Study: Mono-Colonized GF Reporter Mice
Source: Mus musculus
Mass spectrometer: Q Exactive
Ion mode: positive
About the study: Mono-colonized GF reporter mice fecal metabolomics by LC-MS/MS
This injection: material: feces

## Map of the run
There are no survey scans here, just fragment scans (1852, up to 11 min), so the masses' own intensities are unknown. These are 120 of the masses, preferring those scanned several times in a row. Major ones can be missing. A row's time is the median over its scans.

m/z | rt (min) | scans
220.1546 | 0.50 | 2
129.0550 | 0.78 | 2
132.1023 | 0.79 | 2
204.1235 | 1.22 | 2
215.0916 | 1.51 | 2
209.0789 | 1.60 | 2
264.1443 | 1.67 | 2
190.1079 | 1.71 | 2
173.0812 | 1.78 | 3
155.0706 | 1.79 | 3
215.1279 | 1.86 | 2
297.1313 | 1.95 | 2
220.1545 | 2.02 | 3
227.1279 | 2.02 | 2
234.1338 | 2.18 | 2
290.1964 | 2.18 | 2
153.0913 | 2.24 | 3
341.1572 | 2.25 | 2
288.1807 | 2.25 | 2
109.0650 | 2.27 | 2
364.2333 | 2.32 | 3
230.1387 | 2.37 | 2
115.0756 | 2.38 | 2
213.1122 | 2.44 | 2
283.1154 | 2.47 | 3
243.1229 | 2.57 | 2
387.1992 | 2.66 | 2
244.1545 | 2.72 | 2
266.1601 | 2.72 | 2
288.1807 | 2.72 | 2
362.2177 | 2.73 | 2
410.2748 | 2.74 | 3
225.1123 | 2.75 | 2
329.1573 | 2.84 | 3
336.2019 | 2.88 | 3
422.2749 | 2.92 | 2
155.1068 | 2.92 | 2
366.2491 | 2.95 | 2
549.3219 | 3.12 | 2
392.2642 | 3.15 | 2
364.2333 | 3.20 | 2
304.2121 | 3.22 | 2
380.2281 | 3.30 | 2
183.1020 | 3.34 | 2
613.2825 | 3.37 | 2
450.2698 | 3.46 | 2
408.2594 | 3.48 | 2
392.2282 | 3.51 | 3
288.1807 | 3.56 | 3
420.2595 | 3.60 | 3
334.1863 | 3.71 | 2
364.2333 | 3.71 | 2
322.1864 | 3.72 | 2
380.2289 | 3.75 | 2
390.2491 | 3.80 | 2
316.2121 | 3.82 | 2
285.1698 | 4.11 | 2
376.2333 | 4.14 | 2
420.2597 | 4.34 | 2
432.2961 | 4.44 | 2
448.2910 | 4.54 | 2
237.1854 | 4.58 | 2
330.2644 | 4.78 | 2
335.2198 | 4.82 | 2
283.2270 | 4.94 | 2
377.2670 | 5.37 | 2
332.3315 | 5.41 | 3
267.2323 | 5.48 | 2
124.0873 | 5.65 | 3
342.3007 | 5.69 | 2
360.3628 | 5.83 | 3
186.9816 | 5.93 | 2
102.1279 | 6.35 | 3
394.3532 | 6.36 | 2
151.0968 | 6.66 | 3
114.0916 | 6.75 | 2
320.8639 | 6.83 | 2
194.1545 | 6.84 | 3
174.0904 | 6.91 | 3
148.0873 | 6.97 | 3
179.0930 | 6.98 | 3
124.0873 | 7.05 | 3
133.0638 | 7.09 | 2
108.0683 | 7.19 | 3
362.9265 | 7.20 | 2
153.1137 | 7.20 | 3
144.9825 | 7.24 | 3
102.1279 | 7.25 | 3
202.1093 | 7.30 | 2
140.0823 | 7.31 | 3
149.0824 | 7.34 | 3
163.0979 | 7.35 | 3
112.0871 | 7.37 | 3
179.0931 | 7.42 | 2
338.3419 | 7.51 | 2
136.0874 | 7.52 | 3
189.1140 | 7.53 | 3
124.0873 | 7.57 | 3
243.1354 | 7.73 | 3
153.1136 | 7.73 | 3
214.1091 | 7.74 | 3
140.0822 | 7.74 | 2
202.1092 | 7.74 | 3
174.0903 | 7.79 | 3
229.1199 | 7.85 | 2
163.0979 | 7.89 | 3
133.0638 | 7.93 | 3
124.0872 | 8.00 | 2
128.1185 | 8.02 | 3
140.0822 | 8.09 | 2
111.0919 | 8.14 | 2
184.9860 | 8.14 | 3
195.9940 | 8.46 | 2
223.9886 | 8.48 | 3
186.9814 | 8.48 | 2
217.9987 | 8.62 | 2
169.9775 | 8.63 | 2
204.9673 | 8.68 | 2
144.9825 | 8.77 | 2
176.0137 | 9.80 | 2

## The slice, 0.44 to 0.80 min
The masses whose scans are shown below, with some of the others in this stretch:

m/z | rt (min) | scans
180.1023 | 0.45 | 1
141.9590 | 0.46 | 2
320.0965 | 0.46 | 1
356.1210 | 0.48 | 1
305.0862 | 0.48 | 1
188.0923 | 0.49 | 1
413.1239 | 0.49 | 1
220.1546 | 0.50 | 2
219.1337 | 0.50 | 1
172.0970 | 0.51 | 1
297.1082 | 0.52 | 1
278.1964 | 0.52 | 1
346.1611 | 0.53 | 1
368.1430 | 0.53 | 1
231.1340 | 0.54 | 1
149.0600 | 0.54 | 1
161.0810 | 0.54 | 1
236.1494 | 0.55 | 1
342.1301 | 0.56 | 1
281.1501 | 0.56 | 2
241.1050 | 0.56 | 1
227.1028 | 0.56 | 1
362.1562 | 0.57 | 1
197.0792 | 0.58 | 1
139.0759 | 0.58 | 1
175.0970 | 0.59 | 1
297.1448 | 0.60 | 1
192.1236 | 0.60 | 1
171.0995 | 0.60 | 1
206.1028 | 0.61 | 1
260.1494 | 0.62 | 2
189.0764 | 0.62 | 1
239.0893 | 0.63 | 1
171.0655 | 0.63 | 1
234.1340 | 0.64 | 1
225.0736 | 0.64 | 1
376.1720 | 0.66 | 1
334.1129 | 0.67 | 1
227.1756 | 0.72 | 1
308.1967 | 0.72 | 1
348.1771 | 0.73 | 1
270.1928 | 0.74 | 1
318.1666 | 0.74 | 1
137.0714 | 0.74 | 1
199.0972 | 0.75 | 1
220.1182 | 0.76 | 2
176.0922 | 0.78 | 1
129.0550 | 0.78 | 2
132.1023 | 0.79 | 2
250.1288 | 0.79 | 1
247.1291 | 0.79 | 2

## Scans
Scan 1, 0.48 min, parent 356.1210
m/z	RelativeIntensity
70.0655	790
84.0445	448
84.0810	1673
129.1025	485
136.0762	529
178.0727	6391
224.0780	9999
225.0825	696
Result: Likely formula C13H17N5O7 ([M+H]+, ion C13H18N5O7+). (p = 0.98). Likely class: Purine nucleosides.
Structure candidates for C13H17N5O7 [M+H]+, most likely first:
CC(Nc1nc(O)c2ncn(C3OC(CO)C(O)C3O)c2n1)C(=O)O (39%)
CC(C(=O)O)C12N=CN(C3OC(CO)C(O)C3O)C1=NC(=N)NC2=O (4%)
other (57%)

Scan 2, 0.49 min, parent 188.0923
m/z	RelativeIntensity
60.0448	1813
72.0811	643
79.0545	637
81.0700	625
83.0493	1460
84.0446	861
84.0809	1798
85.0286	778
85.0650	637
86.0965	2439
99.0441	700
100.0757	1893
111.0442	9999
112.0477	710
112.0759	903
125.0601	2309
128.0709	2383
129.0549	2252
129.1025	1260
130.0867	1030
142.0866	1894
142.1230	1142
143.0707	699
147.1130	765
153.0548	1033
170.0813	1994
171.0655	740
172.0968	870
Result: Fragment formulas: 111.0442 C6H7O2+, 86.0965 C5H12N+. Ion formula C8H14NO4+; adduct and structure open. (p = 0.99)

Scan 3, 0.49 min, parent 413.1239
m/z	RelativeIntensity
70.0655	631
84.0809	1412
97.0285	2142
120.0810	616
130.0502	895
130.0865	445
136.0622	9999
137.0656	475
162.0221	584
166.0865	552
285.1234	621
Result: Fragment formulas: 136.0622 C5H6N5+, 97.0285 C5H5O2+. Likely formula C15H20N6O6S ([M+H]+, ion C15H21N6O6S+). (p = 0.94). Likely class: 5'-deoxyribonucleosides.
Structure candidates for C15H20N6O6S [M+H]+, most likely first:
CC(=O)NC(CSCC1OC(n2cnc3c(N)ncnc32)C(O)C1O)C(=O)O (in silico) (22%)
other (78%)

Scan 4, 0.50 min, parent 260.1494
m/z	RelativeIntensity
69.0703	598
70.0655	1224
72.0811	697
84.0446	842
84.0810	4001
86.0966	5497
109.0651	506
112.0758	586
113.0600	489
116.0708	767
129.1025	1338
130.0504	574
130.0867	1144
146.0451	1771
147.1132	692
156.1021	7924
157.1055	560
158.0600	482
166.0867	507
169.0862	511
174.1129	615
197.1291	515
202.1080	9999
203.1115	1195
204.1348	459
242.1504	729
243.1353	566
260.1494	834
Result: Peaks explained: 202.1080 C9H16NO4+, 156.1021 C8H14NO2+. Likely formula C12H21NO5 ([M+H]+, ion C12H22NO5+). (p = 0.93) Likely class: Carboxylic acids and derivatives.

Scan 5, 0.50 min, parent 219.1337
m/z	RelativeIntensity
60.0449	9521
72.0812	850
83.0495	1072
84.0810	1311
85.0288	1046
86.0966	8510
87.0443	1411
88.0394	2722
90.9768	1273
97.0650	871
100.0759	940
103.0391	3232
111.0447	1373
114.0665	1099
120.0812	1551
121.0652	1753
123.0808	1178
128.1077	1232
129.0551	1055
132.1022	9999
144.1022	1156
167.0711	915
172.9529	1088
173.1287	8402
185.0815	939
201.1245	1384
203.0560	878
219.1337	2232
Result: Fragment formulas: 132.1022 C6H14NO2+, 60.0449 C2H6NO+. Likely formula C9H18N2O4 ([M+H]+, ion C9H19N2O4+). (p = 1.00). Likely class: Carboxylic acids and derivatives.
Structure candidates for C9H18N2O4 [M+H]+, most likely first:
Serylleucine, CC(C)CC(NC(=O)C(N)CO)C(=O)O (20%)
Ser-Ile, CCC(C)C(NC(=O)C(N)CO)C(=O)O (18%)
other (62%)

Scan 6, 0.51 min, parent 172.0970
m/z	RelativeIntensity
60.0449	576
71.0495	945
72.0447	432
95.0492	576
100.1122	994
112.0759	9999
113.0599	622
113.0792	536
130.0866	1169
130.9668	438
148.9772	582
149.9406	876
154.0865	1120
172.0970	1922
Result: Assigned ions: 154.0865 C8H12NO2+, 130.0866 C6H12NO2+, 113.0599 C6H9O2+, 112.0759 C6H10NO+, 100.1122 C6H14N+, 71.0495 C4H7O+. Ion formula C8H14NO3+; adduct and structure open. (p = 1.00)

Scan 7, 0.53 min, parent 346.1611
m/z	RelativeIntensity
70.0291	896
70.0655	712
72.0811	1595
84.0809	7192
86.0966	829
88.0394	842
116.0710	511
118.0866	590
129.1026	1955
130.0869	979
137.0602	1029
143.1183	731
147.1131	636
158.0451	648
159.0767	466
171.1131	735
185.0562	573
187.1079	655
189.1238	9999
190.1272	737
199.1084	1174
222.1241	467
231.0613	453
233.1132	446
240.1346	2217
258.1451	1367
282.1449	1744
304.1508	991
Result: Fragments: 240.1346 C11H18N3O3+, 189.1238 C8H17N2O3+, 84.0809 C5H10N+. Likely formula C14H23N3O7 ([M+H]+, ion C14H24N3O7+). (p = 0.96)

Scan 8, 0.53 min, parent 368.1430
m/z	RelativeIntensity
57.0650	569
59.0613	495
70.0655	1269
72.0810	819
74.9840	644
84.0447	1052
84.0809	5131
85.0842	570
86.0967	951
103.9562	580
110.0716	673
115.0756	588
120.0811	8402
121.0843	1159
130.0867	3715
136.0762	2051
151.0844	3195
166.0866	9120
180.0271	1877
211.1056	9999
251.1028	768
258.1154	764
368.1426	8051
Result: Appears at about the same time as scan 7, and together they fit one molecule, C14H23N3O7, as [M+H]+ there and [M+Na]+ here. So this ion is probably C14H23N3NaO7+.
Structure candidates for C14H23N3O7 [M+Na]+, most likely first:
CC(=O)NCCCCC(NC(=O)C(CC(=O)O)NC(C)=O)C(=O)O (in silico) (15%)
other (85%)

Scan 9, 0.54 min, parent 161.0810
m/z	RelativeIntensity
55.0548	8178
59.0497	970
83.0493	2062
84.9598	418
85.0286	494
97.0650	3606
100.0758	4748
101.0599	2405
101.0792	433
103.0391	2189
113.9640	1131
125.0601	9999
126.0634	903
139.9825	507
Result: Assigned ions: 125.0601 C7H9O2+, 55.0548 C4H7+. Likely formula C7H12O4 ([M+H]+, ion C7H13O4+). (p = 0.99).
Structure candidates for C7H12O4 [M+H]+, most likely first:
3-hydroxy-3-methyl-5-oxohexanoic acid, CC(=O)CC(C)(O)CC(=O)O (10%)
4-hydroxy-6-oxoheptanoic acid, CC(=O)CC(O)CCC(=O)O (in silico) (3%)
other (87%)

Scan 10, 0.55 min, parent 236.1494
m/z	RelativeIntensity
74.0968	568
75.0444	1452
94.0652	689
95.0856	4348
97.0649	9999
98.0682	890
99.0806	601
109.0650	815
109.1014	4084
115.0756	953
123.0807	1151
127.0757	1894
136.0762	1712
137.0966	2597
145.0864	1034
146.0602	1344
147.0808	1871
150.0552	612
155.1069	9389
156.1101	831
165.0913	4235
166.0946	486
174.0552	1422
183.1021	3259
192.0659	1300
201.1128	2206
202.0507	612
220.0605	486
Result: Fragment formulas: 183.1021 C10H15O3+, 165.0913 C10H13O2+, 155.1069 C9H15O2+, 109.1014 C8H13+, 97.0649 C6H9O+, 95.0856 C7H11+. Likely formula C10H18O5 ([M+NH4]+, ion C10H22NO5+). (p = 0.99)

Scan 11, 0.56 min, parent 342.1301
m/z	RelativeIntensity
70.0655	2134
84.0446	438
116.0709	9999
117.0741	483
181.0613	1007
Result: Assigned ions: 181.0613 C8H9N2O3+, 116.0709 C5H10NO2+, 84.0446 C4H6NO+, 70.0655 C4H8N+. Likely formula C14H19N3O7 ([M+H]+, ion C14H20N3O7+). (p = 0.90).
Structure candidates, most likely first:
O=C(O)CC(NC(=O)C1CCC(=O)N1)C(=O)N1CCCC1C(=O)O as [M+H]+ (in silico) (21%)
Glu-Asp-Pro, NC(CCC(=O)O)C(=O)NC(CC(=O)O)C(=O)N1CCCC1C(=O)O as [M+H-H2O]+ (3%)
other (76%)

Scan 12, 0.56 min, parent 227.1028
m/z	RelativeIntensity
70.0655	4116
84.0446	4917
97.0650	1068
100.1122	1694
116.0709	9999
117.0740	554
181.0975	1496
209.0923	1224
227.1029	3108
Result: Assigned product ions: 116.0709 C5H10NO2+, 84.0446 C4H6NO+. Likely formula C10H14N2O4 ([M+H]+, ion C10H15N2O4+). (p = 0.93) Likely class: Carboxylic acids and derivatives.

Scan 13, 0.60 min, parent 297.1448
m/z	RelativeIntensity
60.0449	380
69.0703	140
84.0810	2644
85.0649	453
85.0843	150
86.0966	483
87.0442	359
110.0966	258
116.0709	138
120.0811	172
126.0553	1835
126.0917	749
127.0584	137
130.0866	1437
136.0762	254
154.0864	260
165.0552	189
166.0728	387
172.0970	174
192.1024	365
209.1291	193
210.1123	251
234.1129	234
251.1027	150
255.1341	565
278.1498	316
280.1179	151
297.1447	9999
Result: Assigned ions: 126.0553 C6H8NO2+, 84.0810 C5H10N+. Likely formula C14H20N2O5 ([M+H]+, ion C14H21N2O5+). (p = 0.94). Likely class: Carboxylic acids and derivatives.
Structure candidates, most likely first:
CC(=O)NC(CCCCn1cc(O)c(=O)cc1C)C(=O)O as [M+H]+ (in silico) (7%)
CC(=O)NC(CCCC[n+]1cc(O)cc(CO)c1)C(=O)O as [M]+ (4%)
CC(=O)NC(CCCCn1ccc(=O)c(O)c1C)C(=O)O as [M+H]+ (in silico) (4%)
other (85%)

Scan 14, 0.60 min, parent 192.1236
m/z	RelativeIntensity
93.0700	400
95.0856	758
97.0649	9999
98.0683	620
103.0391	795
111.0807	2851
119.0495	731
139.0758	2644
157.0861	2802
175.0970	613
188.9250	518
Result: Fragment formulas: 157.0861 C8H13O3+, 111.0807 C7H11O+, 97.0649 C6H9O+. Likely formula C8H14O4 ([M+NH4]+, ion C8H18NO4+). (p = 0.96)

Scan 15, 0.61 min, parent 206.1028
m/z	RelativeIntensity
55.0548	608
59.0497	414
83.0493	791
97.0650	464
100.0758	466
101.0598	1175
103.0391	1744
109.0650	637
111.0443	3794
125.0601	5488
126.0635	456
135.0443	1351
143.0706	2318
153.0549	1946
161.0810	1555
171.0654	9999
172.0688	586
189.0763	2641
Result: Peaks explained: 171.0654 C8H11O4+, 125.0601 C7H9O2+, 111.0443 C6H7O2+. Likely formula C8H12O5 ([M+NH4]+, ion C8H16NO5+). (p = 0.97)

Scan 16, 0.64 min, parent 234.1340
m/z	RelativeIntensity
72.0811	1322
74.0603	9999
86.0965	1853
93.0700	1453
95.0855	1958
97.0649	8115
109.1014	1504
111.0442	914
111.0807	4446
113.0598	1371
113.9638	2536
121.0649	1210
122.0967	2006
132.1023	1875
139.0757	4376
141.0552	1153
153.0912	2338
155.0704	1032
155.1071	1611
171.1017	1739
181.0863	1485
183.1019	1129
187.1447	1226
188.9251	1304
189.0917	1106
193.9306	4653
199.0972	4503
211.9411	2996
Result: Assigned ions: 199.0972 C10H15O4+, 111.0807 C7H11O+, 97.0649 C6H9O+. Ion formula C10H20NO5+; adduct and structure open. (p = 0.95)

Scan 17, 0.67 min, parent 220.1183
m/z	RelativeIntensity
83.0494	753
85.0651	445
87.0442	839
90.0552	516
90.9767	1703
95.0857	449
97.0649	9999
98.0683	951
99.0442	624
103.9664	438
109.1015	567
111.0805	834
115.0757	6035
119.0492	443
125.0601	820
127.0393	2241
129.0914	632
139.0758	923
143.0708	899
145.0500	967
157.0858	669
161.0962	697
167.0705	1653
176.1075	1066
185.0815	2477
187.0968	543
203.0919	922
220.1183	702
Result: Fragments: 185.0815 C9H13O4+, 127.0393 C6H7O3+, 115.0757 C6H11O2+, 97.0649 C6H9O+. Ion formula C9H18NO5+; adduct and structure open. (p = 1.00)

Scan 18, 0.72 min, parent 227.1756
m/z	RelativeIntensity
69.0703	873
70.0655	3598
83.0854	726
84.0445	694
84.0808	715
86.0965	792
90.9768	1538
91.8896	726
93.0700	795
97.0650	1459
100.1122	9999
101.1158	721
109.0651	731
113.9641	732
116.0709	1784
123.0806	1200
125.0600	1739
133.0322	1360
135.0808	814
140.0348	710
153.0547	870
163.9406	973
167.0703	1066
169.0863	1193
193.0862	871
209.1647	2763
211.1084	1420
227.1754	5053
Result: Ion formula C12H23N2O2+; adduct and structure open. (p = 0.96)

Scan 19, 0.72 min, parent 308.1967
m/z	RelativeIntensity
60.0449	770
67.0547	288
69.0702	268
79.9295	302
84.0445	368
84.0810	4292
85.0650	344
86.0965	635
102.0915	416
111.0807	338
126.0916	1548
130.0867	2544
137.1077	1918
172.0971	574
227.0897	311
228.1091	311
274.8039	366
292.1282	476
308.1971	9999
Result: Assigned ions: 137.1077 C8H13N2+, 130.0867 C6H12NO2+, 126.0916 C7H12NO+, 86.0965 C5H12N+, 84.0810 C5H10N+, 60.0449 C2H6NO+. Ion formula C16H26N3O3+; adduct and structure open. (p = 1.00). Likely class: Carboxylic acids and derivatives.
Structure candidates for C16H25N3O3 [M+H]+, most likely first:
CC(=O)NC(CCCCn1c(C)nc2c1CCCC2)C(=O)O (in silico) (9%)
CC(=O)NC(CCCCn1ccnc1C1CCCC1)C(=O)O (in silico) (4%)
other (87%)

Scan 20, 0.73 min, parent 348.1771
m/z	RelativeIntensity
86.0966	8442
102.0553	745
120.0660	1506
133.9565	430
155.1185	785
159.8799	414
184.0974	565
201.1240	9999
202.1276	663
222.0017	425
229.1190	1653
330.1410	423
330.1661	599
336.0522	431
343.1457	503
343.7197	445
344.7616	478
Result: Peaks explained: 229.1190 C10H17N2O4+, 201.1240 C9H17N2O3+, 155.1185 C8H15N2O+, 120.0660 C4H10NO3+, 102.0553 C4H8NO2+, 86.0966 C5H12N+. Likely formula C14H25N3O7 ([M+H]+, ion C14H26N3O7+). (p = 0.97).
Structure candidates for C14H25N3O7 [M+H]+, most likely first:
Asp-Leu-Thr, CC(C)CC(NC(=O)C(N)CC(=O)O)C(=O)NC(C(=O)O)C(C)O (20%)
Asp-Ile-Thr, CCC(C)C(NC(=O)C(N)CC(=O)O)C(=O)NC(C(=O)O)C(C)O (13%)
other (67%)

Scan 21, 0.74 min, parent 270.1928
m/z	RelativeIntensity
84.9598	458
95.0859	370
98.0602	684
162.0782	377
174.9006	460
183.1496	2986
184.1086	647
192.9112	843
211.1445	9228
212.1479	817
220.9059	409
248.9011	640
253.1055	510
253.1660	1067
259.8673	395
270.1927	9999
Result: Fragments: 253.1660 C12H21N4O2+, 211.1445 C11H19N2O2+, 183.1496 C10H19N2O+. Likely formula C12H23N5O2 ([M+H]+, ion C12H24N5O2+). (p = 0.93). Likely class: Carboxylic acids and derivatives.
Structure candidates for C12H23N5O2 [M+H]+, most likely first:
cyclo(L-Leu-Arg), CC(C)CC1NC(=O)C(CCCNC(=N)N)NC1=O (36%)
CCC(C)C1NC(=O)C(CCCNC(=N)N)NC1=O (in silico) (8%)
other (56%)

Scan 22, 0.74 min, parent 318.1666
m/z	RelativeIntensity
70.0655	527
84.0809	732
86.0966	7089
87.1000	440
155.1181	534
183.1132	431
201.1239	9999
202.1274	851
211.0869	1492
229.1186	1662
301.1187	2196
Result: Fragments: 229.1186 C10H17N2O4+, 201.1239 C9H17N2O3+, 86.0966 C5H12N+, 84.0809 C5H10N+. Likely formula C13H23N3O6 ([M+H]+, ion C13H24N3O6+). (p = 0.99).
Structure candidates for C13H23N3O6 [M+H]+, most likely first:
Asp-Ile-Ala, CCC(C)C(NC(=O)C(N)CC(=O)O)C(=O)NC(C)C(=O)O (16%)
Leu-Asp-Ala, CC(C)CC(N)C(=O)NC(CC(=O)O)C(=O)NC(C)C(=O)O (9%)
Asp-Leu-Ala, CC(C)CC(NC(=O)C(N)CC(=O)O)C(=O)NC(C)C(=O)O (7%)
Ile-Asp-Ala, CCC(C)C(N)C(=O)NC(CC(=O)O)C(=O)NC(C)C(=O)O (4%)
other (64%)

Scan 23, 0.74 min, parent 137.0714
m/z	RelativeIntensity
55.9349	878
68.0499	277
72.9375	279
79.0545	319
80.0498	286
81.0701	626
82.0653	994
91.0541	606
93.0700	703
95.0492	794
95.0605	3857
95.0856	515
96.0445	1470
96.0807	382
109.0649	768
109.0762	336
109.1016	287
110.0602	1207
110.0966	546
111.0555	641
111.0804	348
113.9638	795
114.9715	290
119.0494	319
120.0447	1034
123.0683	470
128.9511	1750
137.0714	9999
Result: Assigned product ions: 120.0447 C7H6NO+, 110.0602 C6H8NO+, 96.0445 C5H6NO+, 95.0605 C5H7N2+, 95.0492 C6H7O+, 82.0653 C5H8N+. Ion formula C7H9N2O+; adduct and structure open. (p = 0.91)

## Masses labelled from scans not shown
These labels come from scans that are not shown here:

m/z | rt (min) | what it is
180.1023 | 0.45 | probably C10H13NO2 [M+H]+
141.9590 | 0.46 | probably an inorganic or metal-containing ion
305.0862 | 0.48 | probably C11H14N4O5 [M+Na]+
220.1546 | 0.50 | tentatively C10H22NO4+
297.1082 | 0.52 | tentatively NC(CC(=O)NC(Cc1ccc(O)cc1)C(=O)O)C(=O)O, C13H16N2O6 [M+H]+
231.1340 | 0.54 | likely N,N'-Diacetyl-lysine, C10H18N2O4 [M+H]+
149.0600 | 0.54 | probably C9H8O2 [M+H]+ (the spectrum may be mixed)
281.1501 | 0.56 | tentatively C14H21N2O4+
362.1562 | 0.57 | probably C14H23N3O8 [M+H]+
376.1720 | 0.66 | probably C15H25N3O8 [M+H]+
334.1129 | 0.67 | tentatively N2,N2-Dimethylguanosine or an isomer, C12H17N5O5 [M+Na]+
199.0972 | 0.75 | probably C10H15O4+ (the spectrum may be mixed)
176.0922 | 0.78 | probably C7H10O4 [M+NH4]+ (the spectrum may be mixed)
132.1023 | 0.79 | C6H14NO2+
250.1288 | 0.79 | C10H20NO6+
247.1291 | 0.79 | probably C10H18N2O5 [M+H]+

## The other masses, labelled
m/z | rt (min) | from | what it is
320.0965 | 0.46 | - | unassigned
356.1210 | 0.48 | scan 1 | probably C13H17N5O7 [M+H]+
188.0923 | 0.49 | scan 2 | C8H14NO4+
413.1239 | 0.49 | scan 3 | probably C15H20N6O6S [M+H]+
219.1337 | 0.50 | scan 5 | probably C9H18N2O4 [M+H]+
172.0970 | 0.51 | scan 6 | C8H14NO3+
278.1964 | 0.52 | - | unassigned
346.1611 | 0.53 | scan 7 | probably C14H23N3O7 [M+H]+
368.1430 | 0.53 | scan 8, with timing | probably [M+Na]+ of the molecule that gives 346.1611 (C14H23N3O7)
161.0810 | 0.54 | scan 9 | probably C7H12O4 [M+H]+
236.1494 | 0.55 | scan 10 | probably C10H18O5 [M+NH4]+
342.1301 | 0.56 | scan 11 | probably C14H19N3O7 [M+H]+
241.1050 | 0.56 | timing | probably [M+Na]+ of the molecule that gives 236.1494 (C10H18O5)
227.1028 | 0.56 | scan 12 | probably C10H14N2O4 [M+H]+
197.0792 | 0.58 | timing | probably [M+Na]+ of the molecule that gives 192.1236 (C8H14O4)
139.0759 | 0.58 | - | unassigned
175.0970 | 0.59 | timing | probably [M+H]+ of the molecule that gives 192.1236 (C8H14O4)
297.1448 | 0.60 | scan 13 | probably C14H20N2O5 [M+H]+
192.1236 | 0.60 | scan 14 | probably C8H14O4 [M+NH4]+
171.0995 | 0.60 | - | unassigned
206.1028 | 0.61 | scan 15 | probably C8H12O5 [M+NH4]+
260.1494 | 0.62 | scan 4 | probably C12H21NO5 [M+H]+
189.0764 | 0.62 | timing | probably [M+H]+ of the molecule that gives 206.1028 (C8H12O5)
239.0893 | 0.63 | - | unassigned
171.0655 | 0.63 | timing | probably [M+H-H2O]+ of the molecule that gives 206.1028 (C8H12O5)
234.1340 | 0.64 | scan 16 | C10H20NO5+
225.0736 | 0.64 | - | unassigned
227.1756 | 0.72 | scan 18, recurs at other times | C12H23N2O2+ (perhaps background, or a peak's tail)
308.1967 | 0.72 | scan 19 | C16H26N3O3+
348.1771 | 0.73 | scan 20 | probably C14H25N3O7 [M+H]+
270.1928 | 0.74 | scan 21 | probably C12H23N5O2 [M+H]+
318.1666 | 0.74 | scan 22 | probably C13H23N3O6 [M+H]+
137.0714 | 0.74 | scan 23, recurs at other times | C7H9N2O+ (perhaps background, or a peak's tail)
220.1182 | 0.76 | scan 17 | C9H18NO5+
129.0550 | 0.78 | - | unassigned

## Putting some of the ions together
- At 0.53 min, 2 masses probably come from one molecule, C14H23N3O7: 346.1611 [M+H]+ and 368.1430 [M+Na]+.
- At 0.55 min, 2 masses probably come from one molecule, C10H18O5: 236.1494 [M+NH4]+ and 241.1050 [M+Na]+.
- At 0.60 min, 3 masses probably come from one molecule, C8H14O4: 192.1236 [M+NH4]+, 175.0970 [M+H]+ and 197.0792 [M+Na]+.
- At 0.61 min, 3 masses probably come from one molecule, C8H12O5: 206.1028 [M+NH4]+, 189.0764 [M+H]+ and 171.0655 [M+H-H2O]+.